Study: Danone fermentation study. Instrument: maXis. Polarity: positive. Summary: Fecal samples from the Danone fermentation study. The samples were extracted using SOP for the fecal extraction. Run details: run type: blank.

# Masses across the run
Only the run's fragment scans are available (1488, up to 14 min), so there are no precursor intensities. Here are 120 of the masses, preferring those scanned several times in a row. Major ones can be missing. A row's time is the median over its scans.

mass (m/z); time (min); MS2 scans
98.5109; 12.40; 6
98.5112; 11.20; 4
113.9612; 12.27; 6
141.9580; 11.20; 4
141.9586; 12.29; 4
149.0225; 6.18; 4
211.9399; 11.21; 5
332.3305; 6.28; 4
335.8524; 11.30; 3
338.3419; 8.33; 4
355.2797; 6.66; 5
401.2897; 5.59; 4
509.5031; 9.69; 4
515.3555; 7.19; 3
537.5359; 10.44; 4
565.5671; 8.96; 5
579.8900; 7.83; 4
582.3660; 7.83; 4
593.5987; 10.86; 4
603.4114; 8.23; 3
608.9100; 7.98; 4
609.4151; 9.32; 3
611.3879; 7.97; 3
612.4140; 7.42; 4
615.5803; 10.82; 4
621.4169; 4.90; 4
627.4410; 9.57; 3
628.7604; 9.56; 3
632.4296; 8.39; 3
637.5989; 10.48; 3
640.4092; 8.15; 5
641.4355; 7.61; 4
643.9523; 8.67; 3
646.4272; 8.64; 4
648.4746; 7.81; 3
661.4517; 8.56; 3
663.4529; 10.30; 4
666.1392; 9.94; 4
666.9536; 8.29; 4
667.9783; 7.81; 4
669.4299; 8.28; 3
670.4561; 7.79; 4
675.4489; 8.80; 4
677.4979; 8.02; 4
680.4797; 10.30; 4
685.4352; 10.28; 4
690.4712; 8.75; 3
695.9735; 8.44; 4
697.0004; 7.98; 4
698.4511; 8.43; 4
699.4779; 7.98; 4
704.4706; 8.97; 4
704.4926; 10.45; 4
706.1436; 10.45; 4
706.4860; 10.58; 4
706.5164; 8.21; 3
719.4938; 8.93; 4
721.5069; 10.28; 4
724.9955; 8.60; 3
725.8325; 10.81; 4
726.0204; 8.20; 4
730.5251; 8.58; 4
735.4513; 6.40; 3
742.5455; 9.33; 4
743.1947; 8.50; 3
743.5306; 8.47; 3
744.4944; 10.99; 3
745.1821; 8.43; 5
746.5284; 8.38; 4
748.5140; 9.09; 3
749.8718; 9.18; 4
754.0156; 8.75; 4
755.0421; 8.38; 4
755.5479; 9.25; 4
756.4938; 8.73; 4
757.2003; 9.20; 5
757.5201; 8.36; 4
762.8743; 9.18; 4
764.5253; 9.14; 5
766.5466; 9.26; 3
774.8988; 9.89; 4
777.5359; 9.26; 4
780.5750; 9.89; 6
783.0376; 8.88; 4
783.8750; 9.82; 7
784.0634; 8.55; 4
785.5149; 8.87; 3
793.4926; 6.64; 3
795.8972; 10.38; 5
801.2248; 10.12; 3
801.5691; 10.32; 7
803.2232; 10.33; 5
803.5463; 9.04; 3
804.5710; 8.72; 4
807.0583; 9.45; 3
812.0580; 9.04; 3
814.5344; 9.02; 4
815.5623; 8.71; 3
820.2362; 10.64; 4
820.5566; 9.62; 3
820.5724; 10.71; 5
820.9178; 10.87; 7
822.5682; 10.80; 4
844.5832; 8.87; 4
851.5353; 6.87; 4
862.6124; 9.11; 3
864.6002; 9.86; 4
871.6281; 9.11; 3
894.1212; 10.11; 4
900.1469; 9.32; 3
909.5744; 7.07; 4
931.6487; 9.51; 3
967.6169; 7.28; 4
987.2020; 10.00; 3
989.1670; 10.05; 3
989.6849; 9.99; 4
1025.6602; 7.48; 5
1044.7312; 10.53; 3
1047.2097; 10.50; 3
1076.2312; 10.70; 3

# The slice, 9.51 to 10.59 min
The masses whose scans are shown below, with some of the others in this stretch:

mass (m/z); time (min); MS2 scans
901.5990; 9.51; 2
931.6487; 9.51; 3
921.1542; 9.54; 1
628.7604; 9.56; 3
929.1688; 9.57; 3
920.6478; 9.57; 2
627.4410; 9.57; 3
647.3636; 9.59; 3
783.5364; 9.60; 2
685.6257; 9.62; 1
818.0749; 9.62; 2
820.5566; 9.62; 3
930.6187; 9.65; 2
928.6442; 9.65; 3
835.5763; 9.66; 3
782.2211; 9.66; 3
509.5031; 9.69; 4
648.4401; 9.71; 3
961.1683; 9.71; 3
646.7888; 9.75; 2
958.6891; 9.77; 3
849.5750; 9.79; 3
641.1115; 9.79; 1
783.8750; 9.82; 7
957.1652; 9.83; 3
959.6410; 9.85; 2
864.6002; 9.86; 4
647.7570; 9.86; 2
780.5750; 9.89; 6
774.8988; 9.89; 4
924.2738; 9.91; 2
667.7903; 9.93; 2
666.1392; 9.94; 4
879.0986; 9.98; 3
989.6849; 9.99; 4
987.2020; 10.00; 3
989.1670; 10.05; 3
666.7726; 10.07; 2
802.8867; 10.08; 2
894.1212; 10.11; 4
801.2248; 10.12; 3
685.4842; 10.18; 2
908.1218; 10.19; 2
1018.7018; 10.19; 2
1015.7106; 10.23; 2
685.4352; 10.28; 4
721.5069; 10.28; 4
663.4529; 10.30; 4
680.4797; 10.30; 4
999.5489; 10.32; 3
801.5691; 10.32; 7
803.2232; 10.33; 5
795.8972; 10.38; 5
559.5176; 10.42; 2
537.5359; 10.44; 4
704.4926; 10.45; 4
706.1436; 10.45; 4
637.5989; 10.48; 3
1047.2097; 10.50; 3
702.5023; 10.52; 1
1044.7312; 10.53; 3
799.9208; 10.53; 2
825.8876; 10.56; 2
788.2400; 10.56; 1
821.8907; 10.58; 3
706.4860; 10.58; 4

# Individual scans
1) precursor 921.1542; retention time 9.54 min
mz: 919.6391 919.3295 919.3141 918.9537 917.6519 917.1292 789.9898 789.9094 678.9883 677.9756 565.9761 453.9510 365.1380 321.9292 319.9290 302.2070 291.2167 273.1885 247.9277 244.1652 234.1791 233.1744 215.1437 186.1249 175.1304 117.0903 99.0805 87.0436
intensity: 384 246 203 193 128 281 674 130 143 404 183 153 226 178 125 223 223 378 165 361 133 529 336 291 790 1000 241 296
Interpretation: Small ions: 99.0805 C6H11O+, 87.0436 C4H7O2+.

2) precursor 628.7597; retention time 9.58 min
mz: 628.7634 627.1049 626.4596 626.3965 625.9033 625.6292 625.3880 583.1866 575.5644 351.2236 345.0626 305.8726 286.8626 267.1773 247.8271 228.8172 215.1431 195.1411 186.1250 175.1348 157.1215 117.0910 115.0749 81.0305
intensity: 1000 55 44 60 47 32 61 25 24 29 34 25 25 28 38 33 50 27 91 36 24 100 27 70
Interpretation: Reads as inorganic or metal-containing ion. This scan alone may not settle the call. (p = 0.61)

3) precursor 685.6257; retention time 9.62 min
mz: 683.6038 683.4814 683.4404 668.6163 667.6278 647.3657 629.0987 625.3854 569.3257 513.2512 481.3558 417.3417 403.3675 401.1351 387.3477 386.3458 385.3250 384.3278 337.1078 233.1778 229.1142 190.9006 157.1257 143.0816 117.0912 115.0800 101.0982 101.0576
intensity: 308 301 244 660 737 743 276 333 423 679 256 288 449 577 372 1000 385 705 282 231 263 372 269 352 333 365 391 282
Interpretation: Tentative composition C44H81N2O3+. This scan alone may not settle the call.

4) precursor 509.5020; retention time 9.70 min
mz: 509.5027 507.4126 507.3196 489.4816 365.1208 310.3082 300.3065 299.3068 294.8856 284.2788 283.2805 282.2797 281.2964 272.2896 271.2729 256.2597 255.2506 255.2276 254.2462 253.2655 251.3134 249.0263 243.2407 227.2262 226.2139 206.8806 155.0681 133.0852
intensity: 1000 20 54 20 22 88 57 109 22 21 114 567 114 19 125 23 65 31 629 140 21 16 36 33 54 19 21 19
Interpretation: [M+H]+ of C32H64N2O2; a weak lead is N-[2-(tetradecanoylamino)ethyl]hexadecanamide, CCCCCCCCCCCCCCCC(=O)NCCNC(=O)CCCCCCCCCCCCC or something close to it. This scan alone may not settle the call. (p = 0.56).
Fragment ions: 254.2462 C16H32NO+ | 271.2729 C16H35N2O+ | 282.2797 C18H36NO+ | 299.3068 C18H39N2O+ | 509.5027 C32H65N2O2+ precursor

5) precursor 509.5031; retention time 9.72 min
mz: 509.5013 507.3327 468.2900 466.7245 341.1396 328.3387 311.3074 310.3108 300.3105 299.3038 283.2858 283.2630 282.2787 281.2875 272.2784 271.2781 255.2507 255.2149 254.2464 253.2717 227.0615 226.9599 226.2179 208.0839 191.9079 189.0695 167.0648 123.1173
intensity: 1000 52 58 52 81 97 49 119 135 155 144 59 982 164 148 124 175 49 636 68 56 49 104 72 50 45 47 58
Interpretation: Tentative composition C32H65N2O2+. (p = 0.58).
Fragment ions: 123.1173 C9H15+ | 254.2464 C16H32NO+ | 282.2787 C18H36NO+ | 283.2630 C18H35O2+ | 299.3038 C18H39N2O+ | 310.3108 C20H40NO+ | 509.5013 C32H65N2O2+ precursor
Structure candidates for C32H64N2O2 [M+H]+, most likely first: N-[4-(tetradecanoylamino)butyl]tetradecanamide, CCCCCCCCCCCCCC(=O)NCCCCNC(=O)CCCCCCCCCCCCC: 0.05 | N-[2-(tetradecanoylamino)ethyl]hexadecanamide, CCCCCCCCCCCCCCCC(=O)NCCNC(=O)CCCCCCCCCCCCC: 0.05 | other: 0.90

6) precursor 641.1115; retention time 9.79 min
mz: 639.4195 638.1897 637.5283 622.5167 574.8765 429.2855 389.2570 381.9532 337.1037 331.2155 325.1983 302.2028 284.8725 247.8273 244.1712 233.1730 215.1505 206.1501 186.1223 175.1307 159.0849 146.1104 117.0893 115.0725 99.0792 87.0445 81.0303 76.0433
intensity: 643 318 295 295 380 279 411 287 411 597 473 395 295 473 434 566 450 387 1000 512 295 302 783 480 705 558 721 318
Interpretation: Tentative composition C30H25O16+. This scan alone may not settle the call.

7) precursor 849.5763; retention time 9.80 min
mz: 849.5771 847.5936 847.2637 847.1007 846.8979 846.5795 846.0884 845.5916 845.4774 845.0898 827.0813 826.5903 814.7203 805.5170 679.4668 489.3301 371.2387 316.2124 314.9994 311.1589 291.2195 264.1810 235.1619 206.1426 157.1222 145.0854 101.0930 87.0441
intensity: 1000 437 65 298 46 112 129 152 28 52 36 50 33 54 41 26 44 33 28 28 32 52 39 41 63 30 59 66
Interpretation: Small ions: 157.1222 C9H17O2+, 87.0441 C4H7O2+.

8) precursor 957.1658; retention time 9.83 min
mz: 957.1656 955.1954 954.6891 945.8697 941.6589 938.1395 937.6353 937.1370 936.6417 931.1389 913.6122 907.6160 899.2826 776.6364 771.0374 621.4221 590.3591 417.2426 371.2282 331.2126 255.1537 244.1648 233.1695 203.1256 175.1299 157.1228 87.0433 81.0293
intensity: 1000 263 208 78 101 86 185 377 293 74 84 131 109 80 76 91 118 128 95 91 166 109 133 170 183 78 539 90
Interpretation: Small ions: 157.1228 C9H17O2+, 87.0433 C4H7O2+.

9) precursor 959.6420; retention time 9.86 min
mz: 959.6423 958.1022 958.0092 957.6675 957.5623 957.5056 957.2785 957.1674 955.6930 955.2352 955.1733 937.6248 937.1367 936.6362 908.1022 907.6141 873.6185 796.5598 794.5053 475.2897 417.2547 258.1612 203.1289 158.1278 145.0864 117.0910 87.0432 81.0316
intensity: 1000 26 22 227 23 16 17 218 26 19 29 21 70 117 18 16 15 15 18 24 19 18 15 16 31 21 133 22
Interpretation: Small ions: 158.1278 C7H16N3O+, 145.0864 C7H13O3+, 117.0910 C6H13O2+, 87.0432 C4H7O2+.

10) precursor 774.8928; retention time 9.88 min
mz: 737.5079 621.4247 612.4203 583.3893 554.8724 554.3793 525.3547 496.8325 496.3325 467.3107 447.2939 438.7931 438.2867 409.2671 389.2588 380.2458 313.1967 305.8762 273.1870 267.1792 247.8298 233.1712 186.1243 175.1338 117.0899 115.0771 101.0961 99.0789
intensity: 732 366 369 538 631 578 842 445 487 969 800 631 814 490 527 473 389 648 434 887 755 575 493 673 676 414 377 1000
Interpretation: Small ions: 101.0961 C6H13O+.

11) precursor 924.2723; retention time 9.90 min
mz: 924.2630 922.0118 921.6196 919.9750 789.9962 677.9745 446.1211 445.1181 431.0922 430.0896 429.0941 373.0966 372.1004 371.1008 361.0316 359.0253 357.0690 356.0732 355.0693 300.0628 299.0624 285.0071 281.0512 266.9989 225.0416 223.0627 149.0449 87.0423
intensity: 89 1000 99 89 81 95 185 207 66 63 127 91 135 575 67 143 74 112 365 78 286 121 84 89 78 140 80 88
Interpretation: Reads as siloxane background ion. (p = 0.95)

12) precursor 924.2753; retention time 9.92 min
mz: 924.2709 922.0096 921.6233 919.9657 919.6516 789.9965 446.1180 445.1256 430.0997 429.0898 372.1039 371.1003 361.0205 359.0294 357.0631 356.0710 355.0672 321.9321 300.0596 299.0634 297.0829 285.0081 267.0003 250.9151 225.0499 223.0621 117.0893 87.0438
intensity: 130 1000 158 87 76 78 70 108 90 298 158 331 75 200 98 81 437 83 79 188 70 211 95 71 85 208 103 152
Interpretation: Reads as siloxane background ion. This scan alone may not settle the call. (p = 0.93)

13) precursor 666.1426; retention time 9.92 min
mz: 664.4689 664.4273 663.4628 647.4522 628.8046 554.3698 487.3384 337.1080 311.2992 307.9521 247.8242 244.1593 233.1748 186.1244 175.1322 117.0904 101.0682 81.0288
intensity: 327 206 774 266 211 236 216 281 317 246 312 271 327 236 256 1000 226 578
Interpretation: Reads as inorganic or metal-containing ion. This scan alone may not settle the call. (p = 0.78)

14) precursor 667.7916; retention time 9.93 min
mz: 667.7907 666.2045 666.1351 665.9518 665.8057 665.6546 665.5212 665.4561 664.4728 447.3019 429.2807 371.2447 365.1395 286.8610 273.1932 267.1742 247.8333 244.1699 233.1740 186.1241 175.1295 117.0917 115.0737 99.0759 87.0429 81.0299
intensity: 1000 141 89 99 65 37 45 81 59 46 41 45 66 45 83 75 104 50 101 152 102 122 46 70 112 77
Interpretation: Reads as inorganic or metal-containing ion. This scan alone may not settle the call. (p = 0.78)

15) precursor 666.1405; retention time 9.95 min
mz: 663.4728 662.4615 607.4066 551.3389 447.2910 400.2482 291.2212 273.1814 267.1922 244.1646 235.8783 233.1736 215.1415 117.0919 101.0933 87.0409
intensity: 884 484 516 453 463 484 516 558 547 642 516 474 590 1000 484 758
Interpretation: Reads as inorganic or metal-containing ion. This scan alone may not settle the call. (p = 0.78)

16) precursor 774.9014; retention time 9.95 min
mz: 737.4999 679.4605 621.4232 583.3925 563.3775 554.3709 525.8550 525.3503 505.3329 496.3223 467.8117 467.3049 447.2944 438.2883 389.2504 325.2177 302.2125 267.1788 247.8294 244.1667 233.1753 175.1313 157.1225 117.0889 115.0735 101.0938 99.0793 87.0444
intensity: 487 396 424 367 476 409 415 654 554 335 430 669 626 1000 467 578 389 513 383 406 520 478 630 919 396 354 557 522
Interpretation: Small ions: 157.1225 C9H17O2+, 87.0444 C4H7O2+.

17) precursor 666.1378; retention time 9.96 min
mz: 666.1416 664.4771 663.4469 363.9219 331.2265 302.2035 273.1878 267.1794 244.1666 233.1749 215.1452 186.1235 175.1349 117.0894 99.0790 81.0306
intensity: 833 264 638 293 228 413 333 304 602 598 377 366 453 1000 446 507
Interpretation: Reads as inorganic or metal-containing ion. This scan alone may not settle the call. (p = 0.77)

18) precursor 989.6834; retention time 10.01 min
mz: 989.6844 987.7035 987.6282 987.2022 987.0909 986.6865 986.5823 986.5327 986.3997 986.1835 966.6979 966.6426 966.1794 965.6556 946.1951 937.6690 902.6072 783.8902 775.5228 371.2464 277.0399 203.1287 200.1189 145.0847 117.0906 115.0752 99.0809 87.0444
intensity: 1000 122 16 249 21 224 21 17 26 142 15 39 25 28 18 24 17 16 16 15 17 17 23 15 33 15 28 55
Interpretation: Small ions: 99.0809 C6H11O+, 87.0444 C4H7O2+.

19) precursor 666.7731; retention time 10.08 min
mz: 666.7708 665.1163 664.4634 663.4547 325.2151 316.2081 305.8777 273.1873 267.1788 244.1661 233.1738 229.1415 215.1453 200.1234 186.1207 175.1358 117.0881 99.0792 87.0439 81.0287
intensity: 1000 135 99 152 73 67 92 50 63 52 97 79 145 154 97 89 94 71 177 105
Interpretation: Reads as inorganic or metal-containing ion. This scan alone may not settle the call. (p = 0.76)

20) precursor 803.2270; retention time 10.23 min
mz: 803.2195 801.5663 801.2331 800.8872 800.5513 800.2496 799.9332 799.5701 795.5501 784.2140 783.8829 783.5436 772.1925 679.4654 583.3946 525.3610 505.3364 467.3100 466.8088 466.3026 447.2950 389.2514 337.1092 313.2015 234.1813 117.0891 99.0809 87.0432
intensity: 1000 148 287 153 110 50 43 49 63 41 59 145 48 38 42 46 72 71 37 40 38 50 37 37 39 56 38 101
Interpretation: Small ions: 99.0809 C6H11O+, 87.0432 C4H7O2+.

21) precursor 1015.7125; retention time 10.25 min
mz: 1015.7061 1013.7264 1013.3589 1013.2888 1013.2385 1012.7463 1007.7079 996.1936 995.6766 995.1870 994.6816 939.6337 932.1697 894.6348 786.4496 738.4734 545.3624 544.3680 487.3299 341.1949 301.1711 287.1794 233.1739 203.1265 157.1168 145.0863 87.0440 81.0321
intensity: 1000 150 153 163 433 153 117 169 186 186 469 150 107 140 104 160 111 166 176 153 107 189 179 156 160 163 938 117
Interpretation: Small ions: 145.0863 C7H13O3+, 87.0440 C4H7O2+.

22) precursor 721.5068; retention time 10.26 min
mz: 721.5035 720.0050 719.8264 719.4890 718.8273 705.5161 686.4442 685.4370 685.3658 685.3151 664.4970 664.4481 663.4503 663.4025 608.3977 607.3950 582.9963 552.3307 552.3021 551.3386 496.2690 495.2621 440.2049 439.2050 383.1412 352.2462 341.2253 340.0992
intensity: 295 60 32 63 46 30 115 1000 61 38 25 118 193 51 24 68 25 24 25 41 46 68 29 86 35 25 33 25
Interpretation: Tentative composition C44H70N2O4P+. This ion alone may not settle the call. Much of the strong signal is not assigned to this ion.

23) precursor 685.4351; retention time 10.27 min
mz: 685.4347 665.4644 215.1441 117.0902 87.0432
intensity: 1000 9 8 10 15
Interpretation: Composition C42H63NaO4P+; not identified further. This ion alone may not settle the call.

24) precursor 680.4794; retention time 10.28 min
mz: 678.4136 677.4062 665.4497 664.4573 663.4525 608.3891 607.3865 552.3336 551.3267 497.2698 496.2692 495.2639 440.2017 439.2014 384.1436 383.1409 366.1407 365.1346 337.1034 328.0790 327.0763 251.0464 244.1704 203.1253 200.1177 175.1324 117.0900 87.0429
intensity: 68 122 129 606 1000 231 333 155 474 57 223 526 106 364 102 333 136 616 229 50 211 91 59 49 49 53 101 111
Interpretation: Likely Tris(2,4-di-tert-butylphenyl)phosphate, CC(C)(C)c1ccc(OP(=O)(Oc2ccc(C(C)(C)C)cc2C(C)(C)C)Oc2ccc(C(C)(C)C)cc2C(C)(C)C)c(C(C)(C)C)c1 (C42H63O4P, [M+NH4]+). (p = 0.79). Class: Organic phosphoric acids and derivatives.
Fragment ions: 244.1704 C16H22NO+ | 251.0464 C12H12O4P+ | 327.0763 C18H16O4P+ | 383.1409 C22H24O4P+ | 439.2014 C26H32O4P+ | 495.2639 C30H40O4P+ | 551.3267 C34H48O4P+ | 552.3336 C34H49O4P+• | 663.4525 C42H64O4P+ (NH3 lost) | 664.4573 C42H65O4P+•
Structure candidates for C42H63O4P [M+NH4]+, most likely first: Tris(2,4-di-tert-butylphenyl)phosphate, CC(C)(C)c1ccc(OP(=O)(Oc2ccc(C(C)(C)C)cc2C(C)(C)C)Oc2ccc(C(C)(C)C)cc2C(C)(C)C)c(C(C)(C)C)c1: 0.79 | other: 0.21

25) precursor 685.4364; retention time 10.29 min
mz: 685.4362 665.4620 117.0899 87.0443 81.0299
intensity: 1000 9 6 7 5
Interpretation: Comes out with scan 24, and together they fit one molecule, C42H63O4P, as [M+NH4]+ there and [M+Na]+ here. So this ion is probably C42H63NaO4P+.

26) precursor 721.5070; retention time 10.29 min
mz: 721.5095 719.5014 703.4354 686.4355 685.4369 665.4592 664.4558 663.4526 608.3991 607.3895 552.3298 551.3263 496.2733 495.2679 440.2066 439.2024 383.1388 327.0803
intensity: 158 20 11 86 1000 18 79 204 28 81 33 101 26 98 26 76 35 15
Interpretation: Tentative composition C44H70N2O4P+. This ion alone may not settle the call. Much of the strong signal is not assigned to this ion.

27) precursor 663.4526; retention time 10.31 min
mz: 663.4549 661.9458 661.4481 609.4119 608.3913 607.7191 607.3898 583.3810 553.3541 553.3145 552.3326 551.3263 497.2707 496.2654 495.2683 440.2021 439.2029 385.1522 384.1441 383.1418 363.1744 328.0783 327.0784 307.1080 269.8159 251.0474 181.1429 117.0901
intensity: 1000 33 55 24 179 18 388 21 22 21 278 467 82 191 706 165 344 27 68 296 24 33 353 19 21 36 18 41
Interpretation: Appears at about the same time as scan 24, and together they fit one molecule, C42H63O4P, as [M+NH4]+ there and [M+H]+ here. Tris(2,4-di-tert-butylphenyl)phosphate, C42H63O4P, [M+H]+, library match (level 2). SMILES CC(C)(C)c1ccc(OP(=O)(Oc2ccc(C(C)(C)C)cc2C(C)(C)C)Oc2ccc(C(C)(C)C)cc2C(C)(C)C)c(C(C)(C)C)c1. Compound class: Organic phosphoric acids and derivatives.
Fragment ions: 383.1418 C22H24O4P+ | 439.2029 C26H32O4P+ | 551.3263 C34H48O4P+ | 552.3326 C34H49O4P+• | 607.3898 C38H56O4P+ (C4H8 lost) | 663.4549 C42H64O4P+ precursor

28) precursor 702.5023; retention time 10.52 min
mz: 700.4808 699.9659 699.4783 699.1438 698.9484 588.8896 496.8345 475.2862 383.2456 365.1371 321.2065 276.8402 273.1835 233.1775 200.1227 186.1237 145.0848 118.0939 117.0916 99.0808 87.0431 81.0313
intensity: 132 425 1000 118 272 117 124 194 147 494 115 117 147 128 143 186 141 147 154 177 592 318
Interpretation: Small ions: 117.0916 C6H13O2+, 99.0808 C6H11O+, 87.0431 C4H7O2+.

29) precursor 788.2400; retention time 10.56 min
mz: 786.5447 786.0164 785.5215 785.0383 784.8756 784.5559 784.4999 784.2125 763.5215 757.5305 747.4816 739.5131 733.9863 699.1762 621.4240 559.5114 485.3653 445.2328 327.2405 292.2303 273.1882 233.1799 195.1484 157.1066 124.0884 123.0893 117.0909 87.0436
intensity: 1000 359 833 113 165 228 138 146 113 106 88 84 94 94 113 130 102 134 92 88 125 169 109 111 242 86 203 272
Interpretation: Small ions: 87.0436 C4H7O2+.

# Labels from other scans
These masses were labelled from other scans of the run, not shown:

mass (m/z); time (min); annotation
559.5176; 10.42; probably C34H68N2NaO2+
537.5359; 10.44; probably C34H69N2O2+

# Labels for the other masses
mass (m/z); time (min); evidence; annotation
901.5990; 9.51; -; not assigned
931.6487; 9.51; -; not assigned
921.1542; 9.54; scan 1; not assigned
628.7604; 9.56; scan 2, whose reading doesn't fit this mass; not assigned
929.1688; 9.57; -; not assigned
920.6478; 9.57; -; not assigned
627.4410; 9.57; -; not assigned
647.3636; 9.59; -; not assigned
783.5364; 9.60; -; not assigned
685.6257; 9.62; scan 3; tentatively C44H81N2O3+
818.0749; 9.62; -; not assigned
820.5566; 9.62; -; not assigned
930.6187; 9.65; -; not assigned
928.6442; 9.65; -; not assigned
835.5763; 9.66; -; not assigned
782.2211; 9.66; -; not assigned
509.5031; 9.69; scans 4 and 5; tentatively N-[2-(tetradecanoylamino)ethyl]hexadecanamide or an isomer, C32H64N2O2 [M+H]+, usually a lab contaminant
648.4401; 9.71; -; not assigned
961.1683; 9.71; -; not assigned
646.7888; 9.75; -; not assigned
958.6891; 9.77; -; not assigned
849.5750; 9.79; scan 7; not assigned
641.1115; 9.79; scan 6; tentatively C30H25O16+
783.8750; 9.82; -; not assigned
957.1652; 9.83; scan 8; not assigned
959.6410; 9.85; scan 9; not assigned
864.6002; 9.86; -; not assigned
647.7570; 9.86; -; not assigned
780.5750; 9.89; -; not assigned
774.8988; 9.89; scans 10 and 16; not assigned
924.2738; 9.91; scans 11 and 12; probably a siloxane background ion
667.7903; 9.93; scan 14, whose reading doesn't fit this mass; not assigned
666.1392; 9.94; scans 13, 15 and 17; probably an inorganic or metal-containing ion
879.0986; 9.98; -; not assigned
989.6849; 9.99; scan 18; not assigned
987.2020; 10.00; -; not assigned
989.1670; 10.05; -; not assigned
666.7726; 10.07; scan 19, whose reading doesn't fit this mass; not assigned
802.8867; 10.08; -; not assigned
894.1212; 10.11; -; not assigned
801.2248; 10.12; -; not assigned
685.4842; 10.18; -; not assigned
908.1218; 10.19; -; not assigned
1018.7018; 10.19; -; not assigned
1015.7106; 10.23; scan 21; not assigned
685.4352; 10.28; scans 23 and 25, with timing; probably [M+Na]+ of the molecule that gives 663.4529 (putatively Tris(2,4-di-tert-butylphenyl)phosphate), usually a lab contaminant
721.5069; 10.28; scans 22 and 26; tentatively C44H70N2O4P+ (the spectrum may be mixed)
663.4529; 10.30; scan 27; putatively Tris(2,4-di-tert-butylphenyl)phosphate, C42H63O4P [M+H]+, usually a lab contaminant
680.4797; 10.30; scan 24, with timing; probably [M+NH4]+ of the molecule that gives 663.4529 (putatively Tris(2,4-di-tert-butylphenyl)phosphate), usually a lab contaminant
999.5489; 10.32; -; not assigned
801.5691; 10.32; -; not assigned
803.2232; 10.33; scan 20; not assigned
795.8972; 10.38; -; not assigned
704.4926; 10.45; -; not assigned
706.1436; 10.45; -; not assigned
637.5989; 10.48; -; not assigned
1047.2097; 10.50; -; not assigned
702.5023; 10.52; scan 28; not assigned
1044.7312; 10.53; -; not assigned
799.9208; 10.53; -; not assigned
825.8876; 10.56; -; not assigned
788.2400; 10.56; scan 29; not assigned
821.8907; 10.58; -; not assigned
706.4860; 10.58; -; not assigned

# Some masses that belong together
- At 10.30 min, 3 masses probably come from one molecule, putatively Tris(2,4-di-tert-butylphenyl)phosphate (C42H63O4P), usually a lab contaminant: 663.4529 [M+H]+, 685.4352 [M+Na]+ and 680.4797 [M+NH4]+.